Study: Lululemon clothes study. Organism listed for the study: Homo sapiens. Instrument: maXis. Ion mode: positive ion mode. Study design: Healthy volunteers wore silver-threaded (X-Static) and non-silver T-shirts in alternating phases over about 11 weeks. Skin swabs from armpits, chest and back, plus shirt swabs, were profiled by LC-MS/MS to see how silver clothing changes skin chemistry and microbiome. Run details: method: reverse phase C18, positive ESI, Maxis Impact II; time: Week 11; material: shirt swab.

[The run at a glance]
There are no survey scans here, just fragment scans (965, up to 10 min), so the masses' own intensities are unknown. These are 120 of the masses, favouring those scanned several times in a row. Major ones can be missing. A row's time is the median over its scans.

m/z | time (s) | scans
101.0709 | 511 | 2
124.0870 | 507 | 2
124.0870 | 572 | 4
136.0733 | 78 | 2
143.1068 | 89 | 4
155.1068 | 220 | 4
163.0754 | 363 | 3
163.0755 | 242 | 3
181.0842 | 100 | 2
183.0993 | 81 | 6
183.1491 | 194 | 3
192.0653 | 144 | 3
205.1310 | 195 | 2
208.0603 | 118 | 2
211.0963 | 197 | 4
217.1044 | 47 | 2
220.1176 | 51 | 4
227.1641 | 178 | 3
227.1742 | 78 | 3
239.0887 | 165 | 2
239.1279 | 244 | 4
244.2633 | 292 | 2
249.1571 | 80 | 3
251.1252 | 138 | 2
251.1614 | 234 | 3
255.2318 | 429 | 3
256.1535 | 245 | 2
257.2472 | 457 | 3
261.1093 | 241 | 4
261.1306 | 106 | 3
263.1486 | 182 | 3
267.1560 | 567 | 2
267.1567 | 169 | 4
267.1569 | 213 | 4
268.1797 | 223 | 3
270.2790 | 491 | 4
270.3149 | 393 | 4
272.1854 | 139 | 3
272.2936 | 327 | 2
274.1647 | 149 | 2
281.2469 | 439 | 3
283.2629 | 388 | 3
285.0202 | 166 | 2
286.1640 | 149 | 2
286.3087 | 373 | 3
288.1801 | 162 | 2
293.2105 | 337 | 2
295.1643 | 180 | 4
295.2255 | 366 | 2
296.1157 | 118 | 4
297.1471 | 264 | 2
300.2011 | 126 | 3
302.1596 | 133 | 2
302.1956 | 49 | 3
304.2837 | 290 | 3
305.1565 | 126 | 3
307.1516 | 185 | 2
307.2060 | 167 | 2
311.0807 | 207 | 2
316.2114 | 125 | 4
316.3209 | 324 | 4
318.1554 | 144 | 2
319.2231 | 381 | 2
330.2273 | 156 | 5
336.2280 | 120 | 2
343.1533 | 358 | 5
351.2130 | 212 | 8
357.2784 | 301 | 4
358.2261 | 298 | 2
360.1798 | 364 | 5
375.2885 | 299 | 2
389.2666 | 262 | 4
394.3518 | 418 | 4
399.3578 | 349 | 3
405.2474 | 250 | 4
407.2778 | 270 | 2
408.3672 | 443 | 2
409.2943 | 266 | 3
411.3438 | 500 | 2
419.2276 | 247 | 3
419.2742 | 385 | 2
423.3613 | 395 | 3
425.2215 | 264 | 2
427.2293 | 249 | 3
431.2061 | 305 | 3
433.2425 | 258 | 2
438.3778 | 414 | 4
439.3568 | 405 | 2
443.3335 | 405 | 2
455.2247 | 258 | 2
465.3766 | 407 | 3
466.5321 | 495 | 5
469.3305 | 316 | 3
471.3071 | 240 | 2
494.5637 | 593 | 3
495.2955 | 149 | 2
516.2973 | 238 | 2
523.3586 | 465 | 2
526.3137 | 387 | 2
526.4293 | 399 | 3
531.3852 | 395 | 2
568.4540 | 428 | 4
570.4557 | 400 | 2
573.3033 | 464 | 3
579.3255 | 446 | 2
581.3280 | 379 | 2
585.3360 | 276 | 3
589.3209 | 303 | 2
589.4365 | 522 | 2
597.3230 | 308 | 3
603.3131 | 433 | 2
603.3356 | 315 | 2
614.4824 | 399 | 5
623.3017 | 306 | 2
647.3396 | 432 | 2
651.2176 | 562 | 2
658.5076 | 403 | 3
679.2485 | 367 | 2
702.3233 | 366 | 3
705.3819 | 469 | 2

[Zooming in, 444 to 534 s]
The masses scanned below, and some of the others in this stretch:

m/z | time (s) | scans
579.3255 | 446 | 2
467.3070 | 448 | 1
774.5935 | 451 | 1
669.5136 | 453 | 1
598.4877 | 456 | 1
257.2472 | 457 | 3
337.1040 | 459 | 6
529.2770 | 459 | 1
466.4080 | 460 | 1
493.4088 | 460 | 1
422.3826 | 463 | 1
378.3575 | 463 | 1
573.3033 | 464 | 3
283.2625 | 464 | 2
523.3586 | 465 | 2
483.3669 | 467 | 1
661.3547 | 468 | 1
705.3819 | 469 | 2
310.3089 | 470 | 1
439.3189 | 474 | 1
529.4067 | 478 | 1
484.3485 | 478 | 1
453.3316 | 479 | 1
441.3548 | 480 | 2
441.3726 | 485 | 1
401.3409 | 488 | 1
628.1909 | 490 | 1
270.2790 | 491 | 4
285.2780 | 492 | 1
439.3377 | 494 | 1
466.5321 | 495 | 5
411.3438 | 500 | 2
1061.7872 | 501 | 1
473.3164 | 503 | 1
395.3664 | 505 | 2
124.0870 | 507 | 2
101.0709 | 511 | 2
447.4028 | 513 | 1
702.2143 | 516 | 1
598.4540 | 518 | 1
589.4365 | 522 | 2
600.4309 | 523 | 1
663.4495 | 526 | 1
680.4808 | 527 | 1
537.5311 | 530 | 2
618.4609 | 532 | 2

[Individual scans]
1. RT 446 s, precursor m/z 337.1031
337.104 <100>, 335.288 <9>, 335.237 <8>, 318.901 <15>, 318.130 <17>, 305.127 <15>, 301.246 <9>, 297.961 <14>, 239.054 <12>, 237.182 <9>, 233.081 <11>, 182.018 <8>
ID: Composition C18H18NaO5+; not identified further. This ion alone may not settle the call.

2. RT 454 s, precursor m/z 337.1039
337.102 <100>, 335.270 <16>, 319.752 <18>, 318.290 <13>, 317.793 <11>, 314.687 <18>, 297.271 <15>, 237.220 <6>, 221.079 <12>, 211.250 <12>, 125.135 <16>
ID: Tentative composition C18H18NaO5+. This ion alone may not settle the call. Much of the strong signal is not assigned to this ion.

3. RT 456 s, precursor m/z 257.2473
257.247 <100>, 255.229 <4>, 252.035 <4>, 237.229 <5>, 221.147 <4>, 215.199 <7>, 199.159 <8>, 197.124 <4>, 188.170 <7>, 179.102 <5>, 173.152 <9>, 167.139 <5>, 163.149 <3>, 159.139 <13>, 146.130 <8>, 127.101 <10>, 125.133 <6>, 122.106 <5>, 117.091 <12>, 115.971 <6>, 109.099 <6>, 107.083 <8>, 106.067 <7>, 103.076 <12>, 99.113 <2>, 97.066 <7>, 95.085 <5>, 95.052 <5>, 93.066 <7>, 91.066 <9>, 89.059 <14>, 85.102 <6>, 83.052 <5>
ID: Composition C16H33O2+; not identified further. Possibly formed in the source.

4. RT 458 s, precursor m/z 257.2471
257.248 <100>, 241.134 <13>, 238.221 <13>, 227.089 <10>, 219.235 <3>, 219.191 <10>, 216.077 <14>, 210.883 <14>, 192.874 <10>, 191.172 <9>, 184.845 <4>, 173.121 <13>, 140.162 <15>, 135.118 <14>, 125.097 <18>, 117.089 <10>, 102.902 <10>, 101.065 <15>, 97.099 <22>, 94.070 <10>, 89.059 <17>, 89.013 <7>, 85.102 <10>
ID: Tentative composition C16H33O2+. A better scan would help confirm this.

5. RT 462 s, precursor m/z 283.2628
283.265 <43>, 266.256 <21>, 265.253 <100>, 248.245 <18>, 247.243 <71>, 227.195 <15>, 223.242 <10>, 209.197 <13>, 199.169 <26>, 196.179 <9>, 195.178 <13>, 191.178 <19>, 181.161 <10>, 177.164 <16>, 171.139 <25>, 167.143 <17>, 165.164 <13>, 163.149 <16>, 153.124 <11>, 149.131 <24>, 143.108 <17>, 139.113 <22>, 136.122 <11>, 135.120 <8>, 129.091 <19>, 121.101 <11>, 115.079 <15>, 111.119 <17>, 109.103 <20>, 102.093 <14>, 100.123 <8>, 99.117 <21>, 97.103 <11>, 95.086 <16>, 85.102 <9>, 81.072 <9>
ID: Composition C18H35O2+; not identified further. (p = 1.00).
Assigned peaks:
- 283.265 = C18H35O2+ (precursor)
- 265.253 = C18H33O+ loss of H2O
- 247.243 = C18H31+ loss of 2 H2O
- 223.242 = C16H31+ loss of C2H4O2
- 199.169 = C12H23O2+ loss of C6H12
- 181.161 = C12H21O+
- 171.139 = C10H19O2+
- 167.143 = C11H19O+
- 165.164 = C12H21+
- 149.131 = C11H17+
- 143.108 = C8H15O2+
- 139.113 = C9H15O+
- 129.091 = C7H13O2+
- 121.101 = C9H13+
- 111.119 = C8H15+
- 109.103 = C8H13+
- 99.117 = C7H15+
- 95.086 = C7H11+
- 85.102 = C6H13+
- 81.072 = C6H9+

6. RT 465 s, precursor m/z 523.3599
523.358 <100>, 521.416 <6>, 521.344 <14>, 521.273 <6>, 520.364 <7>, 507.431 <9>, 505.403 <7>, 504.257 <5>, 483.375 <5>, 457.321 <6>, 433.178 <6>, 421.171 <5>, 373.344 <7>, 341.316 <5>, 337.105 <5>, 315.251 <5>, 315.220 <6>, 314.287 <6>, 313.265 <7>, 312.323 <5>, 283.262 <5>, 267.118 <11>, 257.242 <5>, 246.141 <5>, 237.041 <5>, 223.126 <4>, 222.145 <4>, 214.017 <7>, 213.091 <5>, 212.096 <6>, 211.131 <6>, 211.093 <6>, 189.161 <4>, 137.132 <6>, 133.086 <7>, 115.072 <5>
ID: Tentative composition C28H52NaO7+. This ion alone may not settle the call.

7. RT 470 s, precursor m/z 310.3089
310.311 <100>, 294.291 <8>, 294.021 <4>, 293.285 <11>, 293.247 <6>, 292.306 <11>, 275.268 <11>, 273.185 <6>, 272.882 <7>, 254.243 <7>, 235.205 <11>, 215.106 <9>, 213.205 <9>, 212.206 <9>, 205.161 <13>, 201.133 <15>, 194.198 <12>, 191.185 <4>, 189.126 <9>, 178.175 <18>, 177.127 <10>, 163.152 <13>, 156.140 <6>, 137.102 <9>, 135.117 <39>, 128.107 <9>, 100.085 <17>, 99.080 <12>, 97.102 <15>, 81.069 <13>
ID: Tentative composition C20H40NO+. The call may need more than this one scan.

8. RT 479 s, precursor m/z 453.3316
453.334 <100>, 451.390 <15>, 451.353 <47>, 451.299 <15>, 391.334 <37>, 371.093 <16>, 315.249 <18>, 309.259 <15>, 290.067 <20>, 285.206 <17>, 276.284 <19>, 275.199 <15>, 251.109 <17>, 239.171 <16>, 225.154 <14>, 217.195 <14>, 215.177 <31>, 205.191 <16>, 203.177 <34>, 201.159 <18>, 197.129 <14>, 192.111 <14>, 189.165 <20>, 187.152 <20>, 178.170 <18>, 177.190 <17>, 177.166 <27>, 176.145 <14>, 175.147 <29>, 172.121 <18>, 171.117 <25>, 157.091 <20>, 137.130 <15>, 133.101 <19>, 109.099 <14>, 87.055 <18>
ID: Tentative composition C30H45O3+. A better scan would help confirm this. Much of the strong signal is not assigned to this ion.

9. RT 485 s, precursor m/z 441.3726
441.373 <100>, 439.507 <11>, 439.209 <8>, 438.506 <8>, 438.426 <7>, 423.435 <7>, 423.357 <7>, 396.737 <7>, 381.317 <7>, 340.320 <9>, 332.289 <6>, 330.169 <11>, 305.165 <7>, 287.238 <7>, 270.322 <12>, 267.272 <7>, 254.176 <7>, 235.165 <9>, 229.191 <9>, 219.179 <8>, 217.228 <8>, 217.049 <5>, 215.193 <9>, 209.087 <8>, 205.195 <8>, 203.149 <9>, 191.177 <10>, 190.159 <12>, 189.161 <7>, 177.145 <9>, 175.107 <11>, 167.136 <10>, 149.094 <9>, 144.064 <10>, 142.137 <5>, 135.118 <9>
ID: Tentative composition C30H49O2+. A better scan would help confirm this.

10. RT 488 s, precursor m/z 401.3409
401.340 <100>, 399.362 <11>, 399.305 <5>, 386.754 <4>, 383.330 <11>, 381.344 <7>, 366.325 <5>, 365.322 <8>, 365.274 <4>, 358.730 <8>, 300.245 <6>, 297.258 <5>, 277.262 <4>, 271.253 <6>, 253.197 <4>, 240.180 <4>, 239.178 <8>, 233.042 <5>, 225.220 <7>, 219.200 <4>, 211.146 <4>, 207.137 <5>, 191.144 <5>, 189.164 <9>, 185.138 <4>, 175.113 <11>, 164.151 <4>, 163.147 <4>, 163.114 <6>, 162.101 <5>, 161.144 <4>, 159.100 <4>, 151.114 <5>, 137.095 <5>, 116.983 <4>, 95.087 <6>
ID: Tentative composition C27H45O2+.

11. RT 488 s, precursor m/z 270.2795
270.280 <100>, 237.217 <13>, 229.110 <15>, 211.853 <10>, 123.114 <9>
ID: Tentative composition C17H36NO+.

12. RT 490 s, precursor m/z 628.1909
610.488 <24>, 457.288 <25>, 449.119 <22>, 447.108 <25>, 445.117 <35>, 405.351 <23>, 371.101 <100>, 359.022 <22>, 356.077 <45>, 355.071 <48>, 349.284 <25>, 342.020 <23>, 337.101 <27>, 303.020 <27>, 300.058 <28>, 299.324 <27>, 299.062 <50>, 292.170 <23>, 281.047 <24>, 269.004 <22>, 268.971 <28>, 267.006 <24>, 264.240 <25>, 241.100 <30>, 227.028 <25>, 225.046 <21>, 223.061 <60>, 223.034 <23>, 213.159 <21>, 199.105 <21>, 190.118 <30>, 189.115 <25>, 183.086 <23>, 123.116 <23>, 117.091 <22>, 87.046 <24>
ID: Low-mass fragments fit 87.046 C4H7O2+.

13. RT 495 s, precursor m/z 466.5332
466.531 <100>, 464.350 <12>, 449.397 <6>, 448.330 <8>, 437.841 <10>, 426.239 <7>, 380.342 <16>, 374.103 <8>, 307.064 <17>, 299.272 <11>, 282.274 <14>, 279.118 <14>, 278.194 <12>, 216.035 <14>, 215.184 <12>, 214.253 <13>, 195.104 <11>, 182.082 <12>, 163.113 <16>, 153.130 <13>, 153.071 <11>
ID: Tentative composition C32H68N+. A better scan would help confirm this.

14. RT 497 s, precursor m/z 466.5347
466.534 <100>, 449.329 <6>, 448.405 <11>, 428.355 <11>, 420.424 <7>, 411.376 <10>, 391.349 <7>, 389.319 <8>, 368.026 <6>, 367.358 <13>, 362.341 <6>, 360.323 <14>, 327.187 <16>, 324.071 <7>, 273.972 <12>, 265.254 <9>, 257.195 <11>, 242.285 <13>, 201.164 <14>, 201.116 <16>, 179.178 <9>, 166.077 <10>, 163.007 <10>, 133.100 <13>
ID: Tentative composition C32H68N+. A better scan would help confirm this.

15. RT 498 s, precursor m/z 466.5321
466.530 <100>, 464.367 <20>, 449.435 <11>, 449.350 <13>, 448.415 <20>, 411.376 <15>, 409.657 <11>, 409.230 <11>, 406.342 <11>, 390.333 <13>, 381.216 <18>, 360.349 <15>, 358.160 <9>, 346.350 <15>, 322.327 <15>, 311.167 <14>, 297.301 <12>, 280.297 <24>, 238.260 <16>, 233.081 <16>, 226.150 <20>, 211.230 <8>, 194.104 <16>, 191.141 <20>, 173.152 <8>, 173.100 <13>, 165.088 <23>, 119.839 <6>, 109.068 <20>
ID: Tentative composition C32H68N+. A better scan would help confirm this. Much of the strong signal is not assigned to this ion.

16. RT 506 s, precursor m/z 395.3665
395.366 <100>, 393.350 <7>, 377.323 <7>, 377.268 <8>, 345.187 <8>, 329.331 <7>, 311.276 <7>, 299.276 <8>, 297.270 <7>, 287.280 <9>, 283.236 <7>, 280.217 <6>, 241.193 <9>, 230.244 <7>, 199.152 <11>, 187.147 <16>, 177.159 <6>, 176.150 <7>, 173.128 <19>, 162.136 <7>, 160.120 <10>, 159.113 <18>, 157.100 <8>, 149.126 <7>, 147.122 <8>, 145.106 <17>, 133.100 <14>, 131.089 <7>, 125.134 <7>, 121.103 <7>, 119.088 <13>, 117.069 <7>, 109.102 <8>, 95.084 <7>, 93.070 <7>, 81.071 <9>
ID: Tentative composition C29H47+.

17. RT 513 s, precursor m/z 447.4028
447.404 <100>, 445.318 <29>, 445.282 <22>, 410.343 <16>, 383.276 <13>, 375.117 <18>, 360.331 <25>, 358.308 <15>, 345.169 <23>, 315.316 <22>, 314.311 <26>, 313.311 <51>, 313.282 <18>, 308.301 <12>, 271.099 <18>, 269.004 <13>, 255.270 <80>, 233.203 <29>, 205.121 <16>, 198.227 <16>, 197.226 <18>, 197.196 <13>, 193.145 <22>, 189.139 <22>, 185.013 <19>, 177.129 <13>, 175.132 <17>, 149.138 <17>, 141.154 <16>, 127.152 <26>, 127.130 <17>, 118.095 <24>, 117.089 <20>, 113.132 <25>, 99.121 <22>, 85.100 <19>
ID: Low-mass fragments fit 113.132 C8H17+, 85.100 C6H13+.

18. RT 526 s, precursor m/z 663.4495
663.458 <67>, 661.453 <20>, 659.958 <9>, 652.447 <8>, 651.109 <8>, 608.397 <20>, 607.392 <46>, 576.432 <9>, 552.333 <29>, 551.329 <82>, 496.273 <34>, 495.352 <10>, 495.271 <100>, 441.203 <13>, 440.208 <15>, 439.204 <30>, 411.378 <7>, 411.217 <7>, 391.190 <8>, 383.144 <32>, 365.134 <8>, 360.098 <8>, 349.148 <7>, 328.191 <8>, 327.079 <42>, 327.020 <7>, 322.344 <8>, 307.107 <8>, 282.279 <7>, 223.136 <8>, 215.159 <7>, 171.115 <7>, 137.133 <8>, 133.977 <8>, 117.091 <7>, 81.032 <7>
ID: Tentative: Tris(2,4-di-tert-butylphenyl)phosphate (C42H63O4P, [M+H]+), CC(C)(C)c1ccc(OP(=O)(Oc2ccc(C(C)(C)C)cc2C(C)(C)C)Oc2ccc(C(C)(C)C)cc2C(C)(C)C)c(C(C)(C)C)c1, or a close isomer.
Assigned peaks:
- 607.392 = C38H56O4P+ loss of C4H8
- 551.329 = C34H48O4P+
- 495.271 = C30H40O4P+
- 439.204 = C26H32O4P+
- 383.144 = C22H24O4P+

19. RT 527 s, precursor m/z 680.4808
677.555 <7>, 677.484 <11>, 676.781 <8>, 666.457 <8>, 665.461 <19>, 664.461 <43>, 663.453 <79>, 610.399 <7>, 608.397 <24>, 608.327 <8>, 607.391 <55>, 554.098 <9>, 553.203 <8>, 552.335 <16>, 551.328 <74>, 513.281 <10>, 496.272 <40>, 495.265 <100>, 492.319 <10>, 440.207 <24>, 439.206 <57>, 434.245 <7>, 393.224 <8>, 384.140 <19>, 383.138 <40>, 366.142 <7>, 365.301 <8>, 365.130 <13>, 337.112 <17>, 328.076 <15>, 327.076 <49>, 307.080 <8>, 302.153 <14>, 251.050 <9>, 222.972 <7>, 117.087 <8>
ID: Elutes with scan 18, and together they fit one molecule, C42H63O4P, as [M+H]+ there and [M+NH4]+ here. Likely Tris(2,4-di-tert-butylphenyl)phosphate, CC(C)(C)c1ccc(OP(=O)(Oc2ccc(C(C)(C)C)cc2C(C)(C)C)Oc2ccc(C(C)(C)C)cc2C(C)(C)C)c(C(C)(C)C)c1 (C42H63O4P, [M+NH4]+). (p = 0.81).
Chance of each structure for C42H63O4P [M+NH4]+:
- 81% Tris(2,4-di-tert-butylphenyl)phosphate, CC(C)(C)c1ccc(OP(=O)(Oc2ccc(C(C)(C)C)cc2C(C)(C)C)Oc2ccc(C(C)(C)C)cc2C(C)(C)C)c(C(C)(C)C)c1
- 19% not listed
Assigned peaks:
- 666.457 = C41H65NO4P+ loss of CH2
- 663.453 = C42H64O4P+ loss of NH3
- 607.391 = C38H56O4P+ loss of C4H11N
- 551.328 = C34H48O4P+
- 495.265 = C30H40O4P+
- 492.319 = C28H47NO4P+
- 439.206 = C26H32O4P+
- 434.245 = C24H37NO4P+
- 383.138 = C22H24O4P+
- 327.076 = C18H16O4P+

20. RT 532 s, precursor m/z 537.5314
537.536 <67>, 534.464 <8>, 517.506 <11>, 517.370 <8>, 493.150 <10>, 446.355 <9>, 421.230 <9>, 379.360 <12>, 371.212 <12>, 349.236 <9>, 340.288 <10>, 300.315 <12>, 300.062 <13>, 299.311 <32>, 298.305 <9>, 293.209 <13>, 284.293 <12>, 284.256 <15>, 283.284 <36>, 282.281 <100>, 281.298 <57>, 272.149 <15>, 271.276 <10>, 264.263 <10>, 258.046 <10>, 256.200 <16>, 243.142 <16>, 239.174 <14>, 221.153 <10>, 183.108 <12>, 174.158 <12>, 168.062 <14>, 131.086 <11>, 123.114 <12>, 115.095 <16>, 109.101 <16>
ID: Tentatively N-[2-(hexadecanoylamino)ethyl]hexadecanamide, CCCCCCCCCCCCCCCC(=O)NCCNC(=O)CCCCCCCCCCCCCCC or a related isomer (C34H68N2O2, [M+H]+). A better scan would help confirm this. (p = 0.58).
Assigned peaks:
- 537.536 = C34H69N2O2+ (precursor)
- 379.360 = C25H47O2+
- 284.293 = C18H38NO+
- 284.256 = C17H34NO2+
- 282.281 = C18H36NO+
- 281.298 = C18H37N2+
- 271.276 = C16H35N2O+
- 221.153 = C14H21O2+
- 131.086 = C10H11+
- 109.101 = C8H13+

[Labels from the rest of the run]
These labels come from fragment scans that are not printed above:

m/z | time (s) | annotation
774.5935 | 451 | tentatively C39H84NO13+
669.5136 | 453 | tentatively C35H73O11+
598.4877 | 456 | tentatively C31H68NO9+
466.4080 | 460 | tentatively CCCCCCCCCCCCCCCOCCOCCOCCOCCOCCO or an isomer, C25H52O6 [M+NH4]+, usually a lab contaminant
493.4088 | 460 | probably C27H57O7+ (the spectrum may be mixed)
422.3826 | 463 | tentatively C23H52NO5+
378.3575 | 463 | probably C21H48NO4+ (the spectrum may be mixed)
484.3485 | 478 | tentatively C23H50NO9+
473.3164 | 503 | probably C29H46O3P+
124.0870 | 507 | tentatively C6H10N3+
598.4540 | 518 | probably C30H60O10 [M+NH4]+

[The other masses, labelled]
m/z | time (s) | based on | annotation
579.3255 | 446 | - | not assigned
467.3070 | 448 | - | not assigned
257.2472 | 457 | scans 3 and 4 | probably C16H33O2+
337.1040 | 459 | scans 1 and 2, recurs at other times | probably C18H18NaO5+ (perhaps background, or a peak's tail)
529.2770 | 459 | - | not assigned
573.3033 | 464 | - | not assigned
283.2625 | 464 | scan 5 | C18H35O2+
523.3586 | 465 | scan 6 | tentatively C28H52NaO7+
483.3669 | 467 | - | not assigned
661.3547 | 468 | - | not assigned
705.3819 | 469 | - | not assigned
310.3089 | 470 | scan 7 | tentatively C20H40NO+
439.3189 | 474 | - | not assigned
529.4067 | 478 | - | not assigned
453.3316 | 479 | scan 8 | tentatively C30H45O3+ (the spectrum may be mixed)
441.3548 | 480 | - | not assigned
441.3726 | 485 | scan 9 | tentatively C30H49O2+
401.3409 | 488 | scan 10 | tentatively C27H45O2+
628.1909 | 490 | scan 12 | not assigned
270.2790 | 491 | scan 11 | tentatively C17H36NO+
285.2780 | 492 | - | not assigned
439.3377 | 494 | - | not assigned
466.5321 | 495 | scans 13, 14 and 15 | tentatively C32H68N+
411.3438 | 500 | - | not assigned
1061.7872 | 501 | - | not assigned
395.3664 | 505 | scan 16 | tentatively C29H47+
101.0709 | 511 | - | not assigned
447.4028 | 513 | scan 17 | not assigned
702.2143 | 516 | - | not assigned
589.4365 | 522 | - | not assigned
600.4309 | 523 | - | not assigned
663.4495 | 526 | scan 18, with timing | probably [M+H]+ of the molecule that gives 680.4808 (likely Tris(2,4-di-tert-butylphenyl)phosphate), usually a lab contaminant
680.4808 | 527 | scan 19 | likely Tris(2,4-di-tert-butylphenyl)phosphate, C42H63O4P [M+NH4]+, usually a lab contaminant
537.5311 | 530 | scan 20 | tentatively N-[2-(hexadecanoylamino)ethyl]hexadecanamide or an isomer, C34H68N2O2 [M+H]+, usually a lab contaminant
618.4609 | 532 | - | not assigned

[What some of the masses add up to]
- At 527 s, 2 masses probably come from one molecule, likely Tris(2,4-di-tert-butylphenyl)phosphate (C42H63O4P), usually a lab contaminant: 680.4808 [M+NH4]+ and 663.4495 [M+H]+.